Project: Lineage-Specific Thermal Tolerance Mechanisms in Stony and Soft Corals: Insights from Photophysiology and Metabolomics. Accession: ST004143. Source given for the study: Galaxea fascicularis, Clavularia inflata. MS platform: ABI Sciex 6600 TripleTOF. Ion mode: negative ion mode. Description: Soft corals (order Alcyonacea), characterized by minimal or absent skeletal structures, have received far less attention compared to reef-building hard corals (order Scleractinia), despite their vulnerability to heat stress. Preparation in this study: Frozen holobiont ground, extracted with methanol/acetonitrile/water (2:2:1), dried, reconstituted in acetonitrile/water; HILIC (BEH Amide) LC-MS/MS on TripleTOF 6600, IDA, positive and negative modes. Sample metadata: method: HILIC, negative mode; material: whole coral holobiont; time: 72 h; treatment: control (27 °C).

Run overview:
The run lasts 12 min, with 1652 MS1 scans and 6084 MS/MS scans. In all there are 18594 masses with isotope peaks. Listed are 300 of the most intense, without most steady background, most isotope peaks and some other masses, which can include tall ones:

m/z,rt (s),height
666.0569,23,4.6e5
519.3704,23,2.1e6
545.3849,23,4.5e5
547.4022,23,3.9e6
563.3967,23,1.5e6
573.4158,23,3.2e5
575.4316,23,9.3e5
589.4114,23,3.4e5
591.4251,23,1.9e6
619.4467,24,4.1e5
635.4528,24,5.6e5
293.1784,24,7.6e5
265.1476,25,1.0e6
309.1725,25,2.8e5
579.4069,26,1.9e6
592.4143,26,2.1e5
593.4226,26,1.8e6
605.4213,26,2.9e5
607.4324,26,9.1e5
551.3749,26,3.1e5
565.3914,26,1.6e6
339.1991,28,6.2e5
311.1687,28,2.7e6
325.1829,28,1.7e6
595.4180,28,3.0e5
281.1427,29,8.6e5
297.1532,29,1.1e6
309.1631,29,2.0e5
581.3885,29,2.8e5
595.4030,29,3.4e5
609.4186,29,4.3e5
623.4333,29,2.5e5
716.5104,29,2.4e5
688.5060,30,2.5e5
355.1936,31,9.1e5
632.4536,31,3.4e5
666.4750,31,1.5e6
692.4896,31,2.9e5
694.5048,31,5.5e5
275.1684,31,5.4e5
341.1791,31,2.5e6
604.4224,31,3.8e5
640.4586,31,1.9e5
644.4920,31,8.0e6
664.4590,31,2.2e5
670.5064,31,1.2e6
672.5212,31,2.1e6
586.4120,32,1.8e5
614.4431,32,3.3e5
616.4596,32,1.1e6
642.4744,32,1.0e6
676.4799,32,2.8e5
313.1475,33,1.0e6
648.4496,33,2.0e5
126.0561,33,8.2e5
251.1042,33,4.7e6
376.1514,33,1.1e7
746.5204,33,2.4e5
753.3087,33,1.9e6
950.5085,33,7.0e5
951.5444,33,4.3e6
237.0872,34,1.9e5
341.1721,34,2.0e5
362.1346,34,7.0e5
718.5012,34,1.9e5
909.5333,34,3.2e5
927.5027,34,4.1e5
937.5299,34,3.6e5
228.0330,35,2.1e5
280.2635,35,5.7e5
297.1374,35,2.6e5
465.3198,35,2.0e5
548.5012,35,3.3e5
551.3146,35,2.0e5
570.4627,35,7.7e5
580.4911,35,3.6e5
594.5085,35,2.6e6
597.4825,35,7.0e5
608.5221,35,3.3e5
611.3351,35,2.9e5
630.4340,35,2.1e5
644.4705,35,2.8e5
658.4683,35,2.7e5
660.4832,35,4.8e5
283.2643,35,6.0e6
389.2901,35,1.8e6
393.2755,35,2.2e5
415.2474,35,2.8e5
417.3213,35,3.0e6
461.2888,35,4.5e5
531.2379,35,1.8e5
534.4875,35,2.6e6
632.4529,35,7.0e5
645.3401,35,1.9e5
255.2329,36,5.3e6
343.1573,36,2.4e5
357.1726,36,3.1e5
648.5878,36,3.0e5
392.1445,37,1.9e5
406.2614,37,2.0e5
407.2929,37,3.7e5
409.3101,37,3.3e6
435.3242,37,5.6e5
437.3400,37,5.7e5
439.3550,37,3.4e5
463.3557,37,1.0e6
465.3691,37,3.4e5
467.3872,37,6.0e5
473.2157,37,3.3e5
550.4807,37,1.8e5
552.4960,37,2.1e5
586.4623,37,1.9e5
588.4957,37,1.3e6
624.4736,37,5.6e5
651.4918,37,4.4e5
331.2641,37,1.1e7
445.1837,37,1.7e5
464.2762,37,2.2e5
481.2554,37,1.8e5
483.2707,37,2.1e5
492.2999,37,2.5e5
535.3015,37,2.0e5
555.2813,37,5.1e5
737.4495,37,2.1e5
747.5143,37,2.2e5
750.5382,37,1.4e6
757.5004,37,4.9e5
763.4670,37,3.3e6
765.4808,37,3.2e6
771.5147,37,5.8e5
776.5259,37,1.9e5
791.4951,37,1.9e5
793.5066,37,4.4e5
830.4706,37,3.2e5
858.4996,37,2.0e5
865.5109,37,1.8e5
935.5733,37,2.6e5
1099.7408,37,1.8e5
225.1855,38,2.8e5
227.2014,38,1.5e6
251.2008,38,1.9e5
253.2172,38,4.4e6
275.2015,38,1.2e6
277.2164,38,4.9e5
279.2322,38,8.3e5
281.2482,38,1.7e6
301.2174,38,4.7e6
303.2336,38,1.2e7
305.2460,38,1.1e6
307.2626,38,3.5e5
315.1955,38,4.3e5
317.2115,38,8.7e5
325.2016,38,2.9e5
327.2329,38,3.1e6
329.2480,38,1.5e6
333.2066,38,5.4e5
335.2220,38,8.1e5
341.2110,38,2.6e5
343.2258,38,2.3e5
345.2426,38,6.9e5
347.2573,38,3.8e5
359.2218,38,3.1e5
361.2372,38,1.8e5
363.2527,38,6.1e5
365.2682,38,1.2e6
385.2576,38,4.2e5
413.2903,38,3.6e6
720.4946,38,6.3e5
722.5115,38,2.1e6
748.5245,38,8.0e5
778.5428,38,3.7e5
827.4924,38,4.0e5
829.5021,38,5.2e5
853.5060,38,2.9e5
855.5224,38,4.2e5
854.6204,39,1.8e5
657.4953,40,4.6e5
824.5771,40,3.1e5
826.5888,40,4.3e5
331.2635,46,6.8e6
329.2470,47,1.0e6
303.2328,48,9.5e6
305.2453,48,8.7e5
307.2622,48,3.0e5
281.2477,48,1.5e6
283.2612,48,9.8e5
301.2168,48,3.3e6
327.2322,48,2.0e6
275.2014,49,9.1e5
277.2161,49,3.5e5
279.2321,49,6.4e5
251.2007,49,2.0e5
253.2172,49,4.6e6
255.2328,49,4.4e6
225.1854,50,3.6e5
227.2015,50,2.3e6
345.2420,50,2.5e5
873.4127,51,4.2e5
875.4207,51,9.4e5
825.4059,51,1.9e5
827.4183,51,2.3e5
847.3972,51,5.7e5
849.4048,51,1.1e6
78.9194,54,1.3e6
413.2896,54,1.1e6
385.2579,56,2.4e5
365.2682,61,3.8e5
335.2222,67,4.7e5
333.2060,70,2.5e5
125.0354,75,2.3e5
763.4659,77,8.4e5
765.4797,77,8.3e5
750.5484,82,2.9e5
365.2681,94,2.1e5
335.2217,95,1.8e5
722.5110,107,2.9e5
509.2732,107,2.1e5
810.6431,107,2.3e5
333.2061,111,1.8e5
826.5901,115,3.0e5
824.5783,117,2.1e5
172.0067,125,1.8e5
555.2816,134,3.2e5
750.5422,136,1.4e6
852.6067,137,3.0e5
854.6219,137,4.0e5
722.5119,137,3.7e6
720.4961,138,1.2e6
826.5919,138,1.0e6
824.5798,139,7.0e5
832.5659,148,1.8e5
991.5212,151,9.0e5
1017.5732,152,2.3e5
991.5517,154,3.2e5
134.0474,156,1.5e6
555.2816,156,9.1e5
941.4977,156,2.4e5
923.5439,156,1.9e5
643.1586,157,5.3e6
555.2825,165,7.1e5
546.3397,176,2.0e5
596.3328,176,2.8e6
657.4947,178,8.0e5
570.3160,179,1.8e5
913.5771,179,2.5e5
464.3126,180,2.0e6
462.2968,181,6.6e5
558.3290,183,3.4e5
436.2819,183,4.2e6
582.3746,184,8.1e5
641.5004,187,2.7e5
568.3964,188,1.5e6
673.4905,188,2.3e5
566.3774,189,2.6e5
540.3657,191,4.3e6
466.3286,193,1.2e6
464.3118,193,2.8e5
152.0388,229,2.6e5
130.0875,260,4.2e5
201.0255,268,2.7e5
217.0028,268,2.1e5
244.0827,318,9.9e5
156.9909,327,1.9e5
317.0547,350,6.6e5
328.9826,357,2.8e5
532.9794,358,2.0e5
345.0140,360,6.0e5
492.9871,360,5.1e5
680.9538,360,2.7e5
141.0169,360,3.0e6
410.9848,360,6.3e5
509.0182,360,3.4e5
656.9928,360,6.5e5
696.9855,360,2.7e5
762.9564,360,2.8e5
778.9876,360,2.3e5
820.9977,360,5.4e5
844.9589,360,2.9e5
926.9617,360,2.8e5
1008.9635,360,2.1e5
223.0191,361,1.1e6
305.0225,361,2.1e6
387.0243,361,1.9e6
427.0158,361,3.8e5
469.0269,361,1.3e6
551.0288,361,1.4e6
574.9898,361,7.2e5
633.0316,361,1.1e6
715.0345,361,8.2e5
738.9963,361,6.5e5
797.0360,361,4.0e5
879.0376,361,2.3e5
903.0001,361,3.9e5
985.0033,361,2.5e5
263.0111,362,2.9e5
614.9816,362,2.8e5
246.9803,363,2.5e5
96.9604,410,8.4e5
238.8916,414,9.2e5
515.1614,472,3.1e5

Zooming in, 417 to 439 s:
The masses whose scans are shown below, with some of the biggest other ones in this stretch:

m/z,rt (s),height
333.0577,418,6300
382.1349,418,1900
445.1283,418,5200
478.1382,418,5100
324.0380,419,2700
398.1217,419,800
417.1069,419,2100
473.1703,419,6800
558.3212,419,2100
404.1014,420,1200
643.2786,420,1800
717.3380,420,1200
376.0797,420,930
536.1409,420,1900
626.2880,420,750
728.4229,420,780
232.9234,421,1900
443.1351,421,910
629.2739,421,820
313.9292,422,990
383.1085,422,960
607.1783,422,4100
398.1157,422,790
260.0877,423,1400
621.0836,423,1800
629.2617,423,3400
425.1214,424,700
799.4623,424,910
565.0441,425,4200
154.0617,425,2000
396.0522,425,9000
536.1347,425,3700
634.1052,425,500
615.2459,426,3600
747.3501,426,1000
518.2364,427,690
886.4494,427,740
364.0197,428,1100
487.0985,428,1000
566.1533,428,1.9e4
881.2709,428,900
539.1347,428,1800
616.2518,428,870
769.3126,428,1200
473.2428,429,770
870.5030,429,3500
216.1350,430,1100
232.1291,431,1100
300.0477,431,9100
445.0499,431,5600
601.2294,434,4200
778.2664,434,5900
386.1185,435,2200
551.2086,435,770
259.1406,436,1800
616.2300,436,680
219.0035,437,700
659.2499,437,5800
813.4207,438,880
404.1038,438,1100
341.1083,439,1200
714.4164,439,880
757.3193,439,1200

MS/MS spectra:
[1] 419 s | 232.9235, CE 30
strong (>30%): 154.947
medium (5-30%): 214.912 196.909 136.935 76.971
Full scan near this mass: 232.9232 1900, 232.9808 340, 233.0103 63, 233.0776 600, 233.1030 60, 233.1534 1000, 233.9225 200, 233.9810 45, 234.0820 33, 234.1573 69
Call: Likely inorganic or metal-containing ion. Estimated probability 0.80. The spectrum may be mixed.

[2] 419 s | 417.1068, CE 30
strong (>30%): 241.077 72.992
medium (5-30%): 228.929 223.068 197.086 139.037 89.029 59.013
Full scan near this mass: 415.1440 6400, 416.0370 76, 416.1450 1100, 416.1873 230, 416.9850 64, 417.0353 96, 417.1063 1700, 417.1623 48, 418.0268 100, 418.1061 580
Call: Precursor loses C6H8O6 to 241.077. Small ions: 72.992 C2HO3-, 59.013 C2H3O2-.

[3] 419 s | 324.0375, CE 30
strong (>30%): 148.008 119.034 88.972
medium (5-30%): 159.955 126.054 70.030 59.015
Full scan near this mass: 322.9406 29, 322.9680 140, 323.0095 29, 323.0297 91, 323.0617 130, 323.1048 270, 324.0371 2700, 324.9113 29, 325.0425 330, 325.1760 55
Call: Precursor loses C6H8O6 to 148.008. Small ions: 70.030 C3H4NO-. Formula candidates: C10H16NO7P2-, score 0.18.

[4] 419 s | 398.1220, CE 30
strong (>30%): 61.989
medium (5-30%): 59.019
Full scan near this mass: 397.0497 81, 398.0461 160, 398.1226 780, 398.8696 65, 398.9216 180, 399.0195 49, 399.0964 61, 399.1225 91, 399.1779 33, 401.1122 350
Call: Tentative composition C21H20NO7-. A better scan would help confirm this. Estimated probability 0.70.

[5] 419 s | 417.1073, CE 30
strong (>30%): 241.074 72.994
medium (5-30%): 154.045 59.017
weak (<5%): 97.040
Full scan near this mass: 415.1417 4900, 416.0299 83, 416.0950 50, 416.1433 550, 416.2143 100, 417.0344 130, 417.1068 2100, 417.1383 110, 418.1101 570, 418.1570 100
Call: Precursor loses C6H8O6 to 241.074. Small ions: 72.994 C2HO3-.

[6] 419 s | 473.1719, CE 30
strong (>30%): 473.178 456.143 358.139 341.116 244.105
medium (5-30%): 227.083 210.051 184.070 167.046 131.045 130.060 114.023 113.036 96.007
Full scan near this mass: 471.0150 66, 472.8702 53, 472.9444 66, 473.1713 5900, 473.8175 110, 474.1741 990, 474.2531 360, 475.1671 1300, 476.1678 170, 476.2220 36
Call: Ion C16H25N8O9-, likely [M-H]- of C16H26N8O9; structure open. Estimated probability 0.86. Class: Polypeptides.
Fragment ions:
113.036 C4H5N2O2-
167.046 C7H7N2O3-
210.051 C8H8N3O4-
244.105 C8H14N5O4-
473.178 precursor
Chance of each structure for C16H26N8O9 [M-H]-:
0.10 NC(=O)CC(N)C(=O)NC(CC(N)=O)C(=O)NC(CC(N)=O)C(=O)NC(CC(N)=O)C(=O)O (in silico)
0.07 NC(=O)CC(N)C(=O)NCC(=O)NCC(=O)NC(CC(N)=O)C(=O)NC(CC(N)=O)C(=O)O
0.04 NCC(=O)NCC(=O)NC(CC(N)=O)C(=O)NC(CC(N)=O)C(=O)NC(CC(N)=O)C(=O)O
0.79 none of these

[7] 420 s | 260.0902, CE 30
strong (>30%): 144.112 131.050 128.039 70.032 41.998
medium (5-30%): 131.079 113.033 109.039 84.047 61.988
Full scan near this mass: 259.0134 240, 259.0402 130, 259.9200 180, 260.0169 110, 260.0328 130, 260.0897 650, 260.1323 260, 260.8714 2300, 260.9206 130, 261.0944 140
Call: Tentative composition C9H14N3O6-. A better scan would help confirm this. The spectrum may be mixed.

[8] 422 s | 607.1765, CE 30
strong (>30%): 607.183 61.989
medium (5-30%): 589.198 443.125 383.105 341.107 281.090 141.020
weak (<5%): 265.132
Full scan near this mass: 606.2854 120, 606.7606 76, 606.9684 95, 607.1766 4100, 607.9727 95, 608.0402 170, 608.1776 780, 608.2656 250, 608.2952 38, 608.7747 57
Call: Small ions: 141.020 C6H5O4-. Formula candidates: C27H31N2O14-, score 0.27.

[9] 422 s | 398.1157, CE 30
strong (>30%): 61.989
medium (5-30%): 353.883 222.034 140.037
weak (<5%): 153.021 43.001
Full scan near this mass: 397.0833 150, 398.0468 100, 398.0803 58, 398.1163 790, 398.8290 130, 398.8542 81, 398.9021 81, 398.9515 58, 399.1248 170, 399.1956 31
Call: Formula candidates: C20H20N3O4S-, score 0.10.

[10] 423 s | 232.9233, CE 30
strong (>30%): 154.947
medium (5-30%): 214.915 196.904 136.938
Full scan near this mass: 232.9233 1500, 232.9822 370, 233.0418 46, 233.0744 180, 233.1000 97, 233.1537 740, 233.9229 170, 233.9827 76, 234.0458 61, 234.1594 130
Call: Likely inorganic or metal-containing ion. Estimated probability 0.80.

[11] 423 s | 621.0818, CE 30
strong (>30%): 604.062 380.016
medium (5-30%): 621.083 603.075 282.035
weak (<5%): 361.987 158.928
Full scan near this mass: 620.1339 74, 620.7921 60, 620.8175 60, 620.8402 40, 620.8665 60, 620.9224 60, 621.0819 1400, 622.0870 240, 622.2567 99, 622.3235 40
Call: Tentative composition C17H27N4O17P2-. Estimated probability 0.66.
Fragment ions:
603.075 C17H25N4O16P2- (H2O lost)
604.062 C17H24N3O17P2- (NH3 lost)
621.083 precursor

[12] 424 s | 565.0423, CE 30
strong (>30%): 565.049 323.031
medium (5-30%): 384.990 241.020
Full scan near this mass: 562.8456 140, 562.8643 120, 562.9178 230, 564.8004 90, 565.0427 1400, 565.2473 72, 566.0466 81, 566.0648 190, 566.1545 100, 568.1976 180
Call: [M-H]- of C15H24N2O17P2; a weak lead is Uridine diphosphate glucose, O=c1nc(O)ccn1C1OC(COP(=O)(O)OP(=O)(O)OC2OC(CO)C(O)C(O)C2O)C(O)C1O or something close to it. Estimated probability 0.59.

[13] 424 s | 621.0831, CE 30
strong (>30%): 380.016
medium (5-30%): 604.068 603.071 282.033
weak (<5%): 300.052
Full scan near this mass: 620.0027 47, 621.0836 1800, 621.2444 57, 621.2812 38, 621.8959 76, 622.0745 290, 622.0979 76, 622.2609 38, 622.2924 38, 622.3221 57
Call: Tentative composition C17H27N4O17P2-. Estimated probability 0.66.
Fragment ions:
603.071 C17H25N4O16P2- (H2O lost)

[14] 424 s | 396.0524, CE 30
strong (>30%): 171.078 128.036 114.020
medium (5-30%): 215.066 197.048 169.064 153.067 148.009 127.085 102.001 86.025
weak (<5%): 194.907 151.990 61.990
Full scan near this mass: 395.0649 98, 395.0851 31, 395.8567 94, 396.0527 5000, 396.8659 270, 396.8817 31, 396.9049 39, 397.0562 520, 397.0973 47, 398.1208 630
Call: Ion C12H18N3O8S2-, likely [M-H]- of C12H19N3O8S2; structure open. Estimated probability 0.99. Class: Carboxylic acids and derivatives.
Fragment ions:
86.025 C3H4NO2-
102.001 C3H4NOS-
114.020 C4H4NO3-
128.036 C5H6NO3-
153.067 C7H9N2O2-
171.078 C7H11N2O3-
Chance of each structure for C12H19N3O8S2 [M-H]-:
0.16 NC(CCC(=O)NC(CSSCC(NC=O)C(=O)O)C(=O)O)C(=O)O (in silico)
0.84 none of these

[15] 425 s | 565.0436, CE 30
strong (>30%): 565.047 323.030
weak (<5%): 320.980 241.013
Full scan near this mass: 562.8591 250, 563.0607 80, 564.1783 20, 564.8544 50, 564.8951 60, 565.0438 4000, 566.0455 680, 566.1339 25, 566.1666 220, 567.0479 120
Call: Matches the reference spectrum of Uridine diphosphate glucose. Formula C15H24N2O17P2, ion [M-H]-, structure O=c1nc(O)ccn1C1OC(COP(=O)(O)OP(=O)(O)OC2OC(CO)C(O)C(O)C2O)C(O)C1O. Stereochemistry is not determined. (Pyrimidine nucleotides)

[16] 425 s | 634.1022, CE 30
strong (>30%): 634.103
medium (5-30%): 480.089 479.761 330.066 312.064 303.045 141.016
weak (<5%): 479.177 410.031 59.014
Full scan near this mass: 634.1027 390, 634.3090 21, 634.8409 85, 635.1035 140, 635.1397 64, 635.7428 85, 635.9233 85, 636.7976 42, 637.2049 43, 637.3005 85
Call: Small ions: 59.014 C2H3O2-. Formula candidates: C19H30N3O17P2-, score 0.52. The first would be C19H31N3O17P2 as [M-H]-.

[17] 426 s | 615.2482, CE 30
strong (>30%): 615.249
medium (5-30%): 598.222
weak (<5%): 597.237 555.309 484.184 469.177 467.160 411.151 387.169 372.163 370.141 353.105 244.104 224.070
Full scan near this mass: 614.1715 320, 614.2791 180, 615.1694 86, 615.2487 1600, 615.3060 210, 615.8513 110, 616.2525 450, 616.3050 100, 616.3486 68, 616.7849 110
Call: Tentative composition C36H34F3N2O4-. Estimated probability 0.53.
Fragment ions:
224.070 C12H9F3N-
597.237 C36H32F3N2O3- (H2O lost)
598.222 C36H31F3NO4- (NH3 lost)
615.249 precursor
Chance of each structure for C36H35F3N2O4 [M-H]-:
0.46 COC(CNCCOC(=O)c1ccc(CCNC(=O)CC2c3ccccc3-c3ccccc32)cc1)c1cccc(C(F)(F)F)c1
0.54 none of these

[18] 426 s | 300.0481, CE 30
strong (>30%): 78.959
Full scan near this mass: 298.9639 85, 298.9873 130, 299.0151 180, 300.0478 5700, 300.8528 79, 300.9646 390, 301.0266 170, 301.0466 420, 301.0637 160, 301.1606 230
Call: Ion C8H15NO9P-, likely [M-H]- of C8H16NO9P; structure open. Estimated probability 0.99. Class: Organooxygen compounds.
Fragment ions:
78.959 O3P-
Chance of each structure for C8H16NO9P [M-H]-:
0.28 N-Acetyl-glucosamine 1-phosphate, CC(=O)NC1C(OP(=O)(O)O)OC(CO)C(O)C1O
0.05 N-Acetyl-D-Glucosamine 6-Phosphate, CC(=O)NC1C(O)OC(COP(=O)(O)O)C(O)C1O
0.67 none of these

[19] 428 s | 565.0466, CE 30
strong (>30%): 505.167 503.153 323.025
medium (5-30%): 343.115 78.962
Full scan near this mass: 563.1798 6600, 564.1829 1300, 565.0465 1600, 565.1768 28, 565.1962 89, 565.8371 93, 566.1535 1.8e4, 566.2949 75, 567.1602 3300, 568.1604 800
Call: Composition C15H23N2O17P2-; not identified further.

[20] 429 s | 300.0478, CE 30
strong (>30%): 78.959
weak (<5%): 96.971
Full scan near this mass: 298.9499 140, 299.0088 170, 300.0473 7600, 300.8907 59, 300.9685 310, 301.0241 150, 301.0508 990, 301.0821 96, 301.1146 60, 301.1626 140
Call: Tentative composition C8H15NO9P-. Estimated probability 0.54.
Fragment ions:
78.959 O3P-
Chance of each structure for C8H16NO9P [M-H]-:
0.15 N-Acetyl-glucosamine 1-phosphate, CC(=O)NC1C(OP(=O)(O)O)OC(CO)C(O)C1O
0.85 none of these

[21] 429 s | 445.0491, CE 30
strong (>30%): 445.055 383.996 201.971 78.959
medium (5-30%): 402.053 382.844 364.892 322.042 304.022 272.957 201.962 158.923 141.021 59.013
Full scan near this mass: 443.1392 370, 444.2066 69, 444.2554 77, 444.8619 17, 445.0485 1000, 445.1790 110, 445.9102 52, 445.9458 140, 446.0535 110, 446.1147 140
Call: Composition C11H19N4O11P2-; not identified further.

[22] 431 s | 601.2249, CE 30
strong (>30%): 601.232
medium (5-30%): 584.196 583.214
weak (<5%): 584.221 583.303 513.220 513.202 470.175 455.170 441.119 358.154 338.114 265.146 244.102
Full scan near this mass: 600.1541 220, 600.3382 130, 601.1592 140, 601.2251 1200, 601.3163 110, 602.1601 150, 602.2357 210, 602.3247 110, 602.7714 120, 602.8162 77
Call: Precursor loses H2O to 583.214, C6H10O4 to 455.170. Formula candidates: C30H37N2O9S-, score 0.09.

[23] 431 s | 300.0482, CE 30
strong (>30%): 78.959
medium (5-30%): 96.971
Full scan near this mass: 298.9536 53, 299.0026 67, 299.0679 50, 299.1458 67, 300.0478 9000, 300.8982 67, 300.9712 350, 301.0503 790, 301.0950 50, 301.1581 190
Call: Ion C8H15NO9P-, likely [M-H]- of C8H16NO9P; structure open. Estimated probability 0.99. Class: Organooxygen compounds.
Fragment ions:
78.959 O3P-
Chance of each structure for C8H16NO9P [M-H]-:
0.28 N-Acetyl-glucosamine 1-phosphate, CC(=O)NC1C(OP(=O)(O)O)OC(CO)C(O)C1O
0.05 N-Acetyl-D-Glucosamine 6-Phosphate, CC(=O)NC1C(O)OC(COP(=O)(O)O)C(O)C1O
0.67 none of these

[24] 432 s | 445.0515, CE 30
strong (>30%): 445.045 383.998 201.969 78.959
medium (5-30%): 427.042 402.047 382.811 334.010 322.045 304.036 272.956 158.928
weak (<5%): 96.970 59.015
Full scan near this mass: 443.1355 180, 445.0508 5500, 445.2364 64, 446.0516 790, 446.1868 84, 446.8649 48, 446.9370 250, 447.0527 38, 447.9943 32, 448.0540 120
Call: Putatively Cdp-ethanolamine (C11H20N4O11P2, [M-H]-): NCCOP(=O)(O)OP(=O)(O)OCC1OC(n2ccc(N)nc2=O)C(O)C1O. (Nucleosides, nucleotides, and analogues > Pyrimidine nucleotides).
Fragment ions:
78.959 O3P- metaphosphate
96.970 H2O4P- dihydrogen phosphate
201.969 C2H6NO6P2-
272.956 C5H7O9P2- (C6H12N4O2 lost)
304.036 C7H16NO8P2- (C4H3N3O3 lost)
383.998 C9H12N3O10P2- (C2H7NO lost)
402.047 C10H18N3O10P2- (HNCO lost)

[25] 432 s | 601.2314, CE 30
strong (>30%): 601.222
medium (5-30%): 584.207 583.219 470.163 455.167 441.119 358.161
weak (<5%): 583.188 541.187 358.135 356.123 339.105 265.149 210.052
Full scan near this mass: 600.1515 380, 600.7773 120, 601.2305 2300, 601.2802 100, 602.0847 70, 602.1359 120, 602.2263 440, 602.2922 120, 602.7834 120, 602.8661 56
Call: Precursor loses NH3 to 584.207, H2O to 583.219. Formula candidates: C29H37N4O8S-, score 0.39.

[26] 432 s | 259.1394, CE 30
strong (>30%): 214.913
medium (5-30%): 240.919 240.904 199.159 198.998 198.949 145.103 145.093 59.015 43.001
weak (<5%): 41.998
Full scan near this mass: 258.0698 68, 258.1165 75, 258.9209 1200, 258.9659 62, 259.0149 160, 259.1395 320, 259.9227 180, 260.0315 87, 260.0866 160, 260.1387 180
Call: Small ions: 59.015 C2H3O2-. The spectrum may be mixed.

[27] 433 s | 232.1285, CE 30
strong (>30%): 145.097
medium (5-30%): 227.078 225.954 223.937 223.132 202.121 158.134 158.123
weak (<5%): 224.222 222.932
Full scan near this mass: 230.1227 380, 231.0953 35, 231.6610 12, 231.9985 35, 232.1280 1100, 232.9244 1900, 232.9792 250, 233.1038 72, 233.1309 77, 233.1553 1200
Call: Tentative composition C9H18N3O4-. A better scan would help confirm this.

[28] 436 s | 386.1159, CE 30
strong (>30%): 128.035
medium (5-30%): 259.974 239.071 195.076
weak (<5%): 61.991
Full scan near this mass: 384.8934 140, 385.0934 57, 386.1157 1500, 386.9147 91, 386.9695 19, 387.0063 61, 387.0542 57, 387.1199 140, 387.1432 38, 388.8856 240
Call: Tentative composition C15H20N3O9-. Estimated probability 0.81.
Fragment ions:
128.035 C5H6NO3-
239.071 C13H9N3O2-•

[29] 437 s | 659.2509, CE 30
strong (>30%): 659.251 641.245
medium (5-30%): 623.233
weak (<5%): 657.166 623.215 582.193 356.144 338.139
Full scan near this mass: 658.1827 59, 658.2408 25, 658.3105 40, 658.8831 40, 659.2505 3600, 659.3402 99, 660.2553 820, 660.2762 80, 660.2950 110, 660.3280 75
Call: Ion C26H39N6O14-, likely [M-H]- of C26H40N6O14; structure open. Estimated probability 0.77.
Fragment ions:
623.233 C26H35N6O12- (2 H2O lost)
641.245 C26H37N6O13- (H2O lost)
659.251 precursor

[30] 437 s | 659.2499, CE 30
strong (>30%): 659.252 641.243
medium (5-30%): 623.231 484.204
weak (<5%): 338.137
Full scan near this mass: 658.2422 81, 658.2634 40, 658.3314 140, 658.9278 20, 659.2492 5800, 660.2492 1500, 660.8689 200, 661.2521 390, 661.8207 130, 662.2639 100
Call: Ion C26H39N6O14-, likely [M-H]- of C26H40N6O14; structure open. Estimated probability 0.78.
Fragment ions:
338.137 C15H20N3O6-
623.231 C26H35N6O12- (2 H2O lost)
641.243 C26H37N6O13- (H2O lost)
659.252 precursor

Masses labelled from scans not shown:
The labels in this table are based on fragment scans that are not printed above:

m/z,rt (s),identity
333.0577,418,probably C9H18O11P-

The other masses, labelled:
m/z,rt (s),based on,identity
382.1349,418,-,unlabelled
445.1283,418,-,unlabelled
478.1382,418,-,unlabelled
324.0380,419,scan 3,unlabelled
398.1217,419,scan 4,tentatively C21H20NO7-
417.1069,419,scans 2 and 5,unlabelled
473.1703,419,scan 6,probably C16H26N8O9 [M-H]-
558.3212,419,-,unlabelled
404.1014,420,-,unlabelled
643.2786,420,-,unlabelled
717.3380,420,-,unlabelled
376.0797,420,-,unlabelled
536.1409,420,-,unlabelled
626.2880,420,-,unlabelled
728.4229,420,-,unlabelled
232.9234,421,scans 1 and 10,probably an inorganic or metal-containing ion
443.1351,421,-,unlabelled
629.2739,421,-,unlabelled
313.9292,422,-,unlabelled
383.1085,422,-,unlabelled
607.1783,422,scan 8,unlabelled
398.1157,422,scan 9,unlabelled
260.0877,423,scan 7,tentatively C9H14N3O6- (the spectrum may be mixed)
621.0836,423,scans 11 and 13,tentatively C17H27N4O17P2-
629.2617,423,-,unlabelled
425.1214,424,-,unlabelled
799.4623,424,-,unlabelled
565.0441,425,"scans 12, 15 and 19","putatively Uridine diphosphate glucose or an isomer, C15H24N2O17P2 [M-H]-"
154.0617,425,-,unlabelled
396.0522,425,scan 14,probably C12H19N3O8S2 [M-H]-
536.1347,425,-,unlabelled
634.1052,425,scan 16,unlabelled
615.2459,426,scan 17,tentatively C36H34F3N2O4-
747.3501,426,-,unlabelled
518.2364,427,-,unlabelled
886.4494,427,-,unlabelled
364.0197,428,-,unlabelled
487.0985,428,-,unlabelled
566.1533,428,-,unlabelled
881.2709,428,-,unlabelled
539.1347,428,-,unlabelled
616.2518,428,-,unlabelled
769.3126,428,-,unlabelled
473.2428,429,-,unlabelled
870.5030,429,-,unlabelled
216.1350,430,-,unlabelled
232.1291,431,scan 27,tentatively C9H18N3O4-
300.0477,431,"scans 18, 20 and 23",probably C8H16NO9P [M-H]-
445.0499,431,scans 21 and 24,"putatively Cdp-ethanolamine, C11H20N4O11P2 [M-H]-"
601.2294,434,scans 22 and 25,unlabelled
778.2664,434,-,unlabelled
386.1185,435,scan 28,tentatively C15H20N3O9-
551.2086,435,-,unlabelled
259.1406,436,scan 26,unlabelled
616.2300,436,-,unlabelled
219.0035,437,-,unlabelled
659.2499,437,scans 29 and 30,probably C26H40N6O14 [M-H]-
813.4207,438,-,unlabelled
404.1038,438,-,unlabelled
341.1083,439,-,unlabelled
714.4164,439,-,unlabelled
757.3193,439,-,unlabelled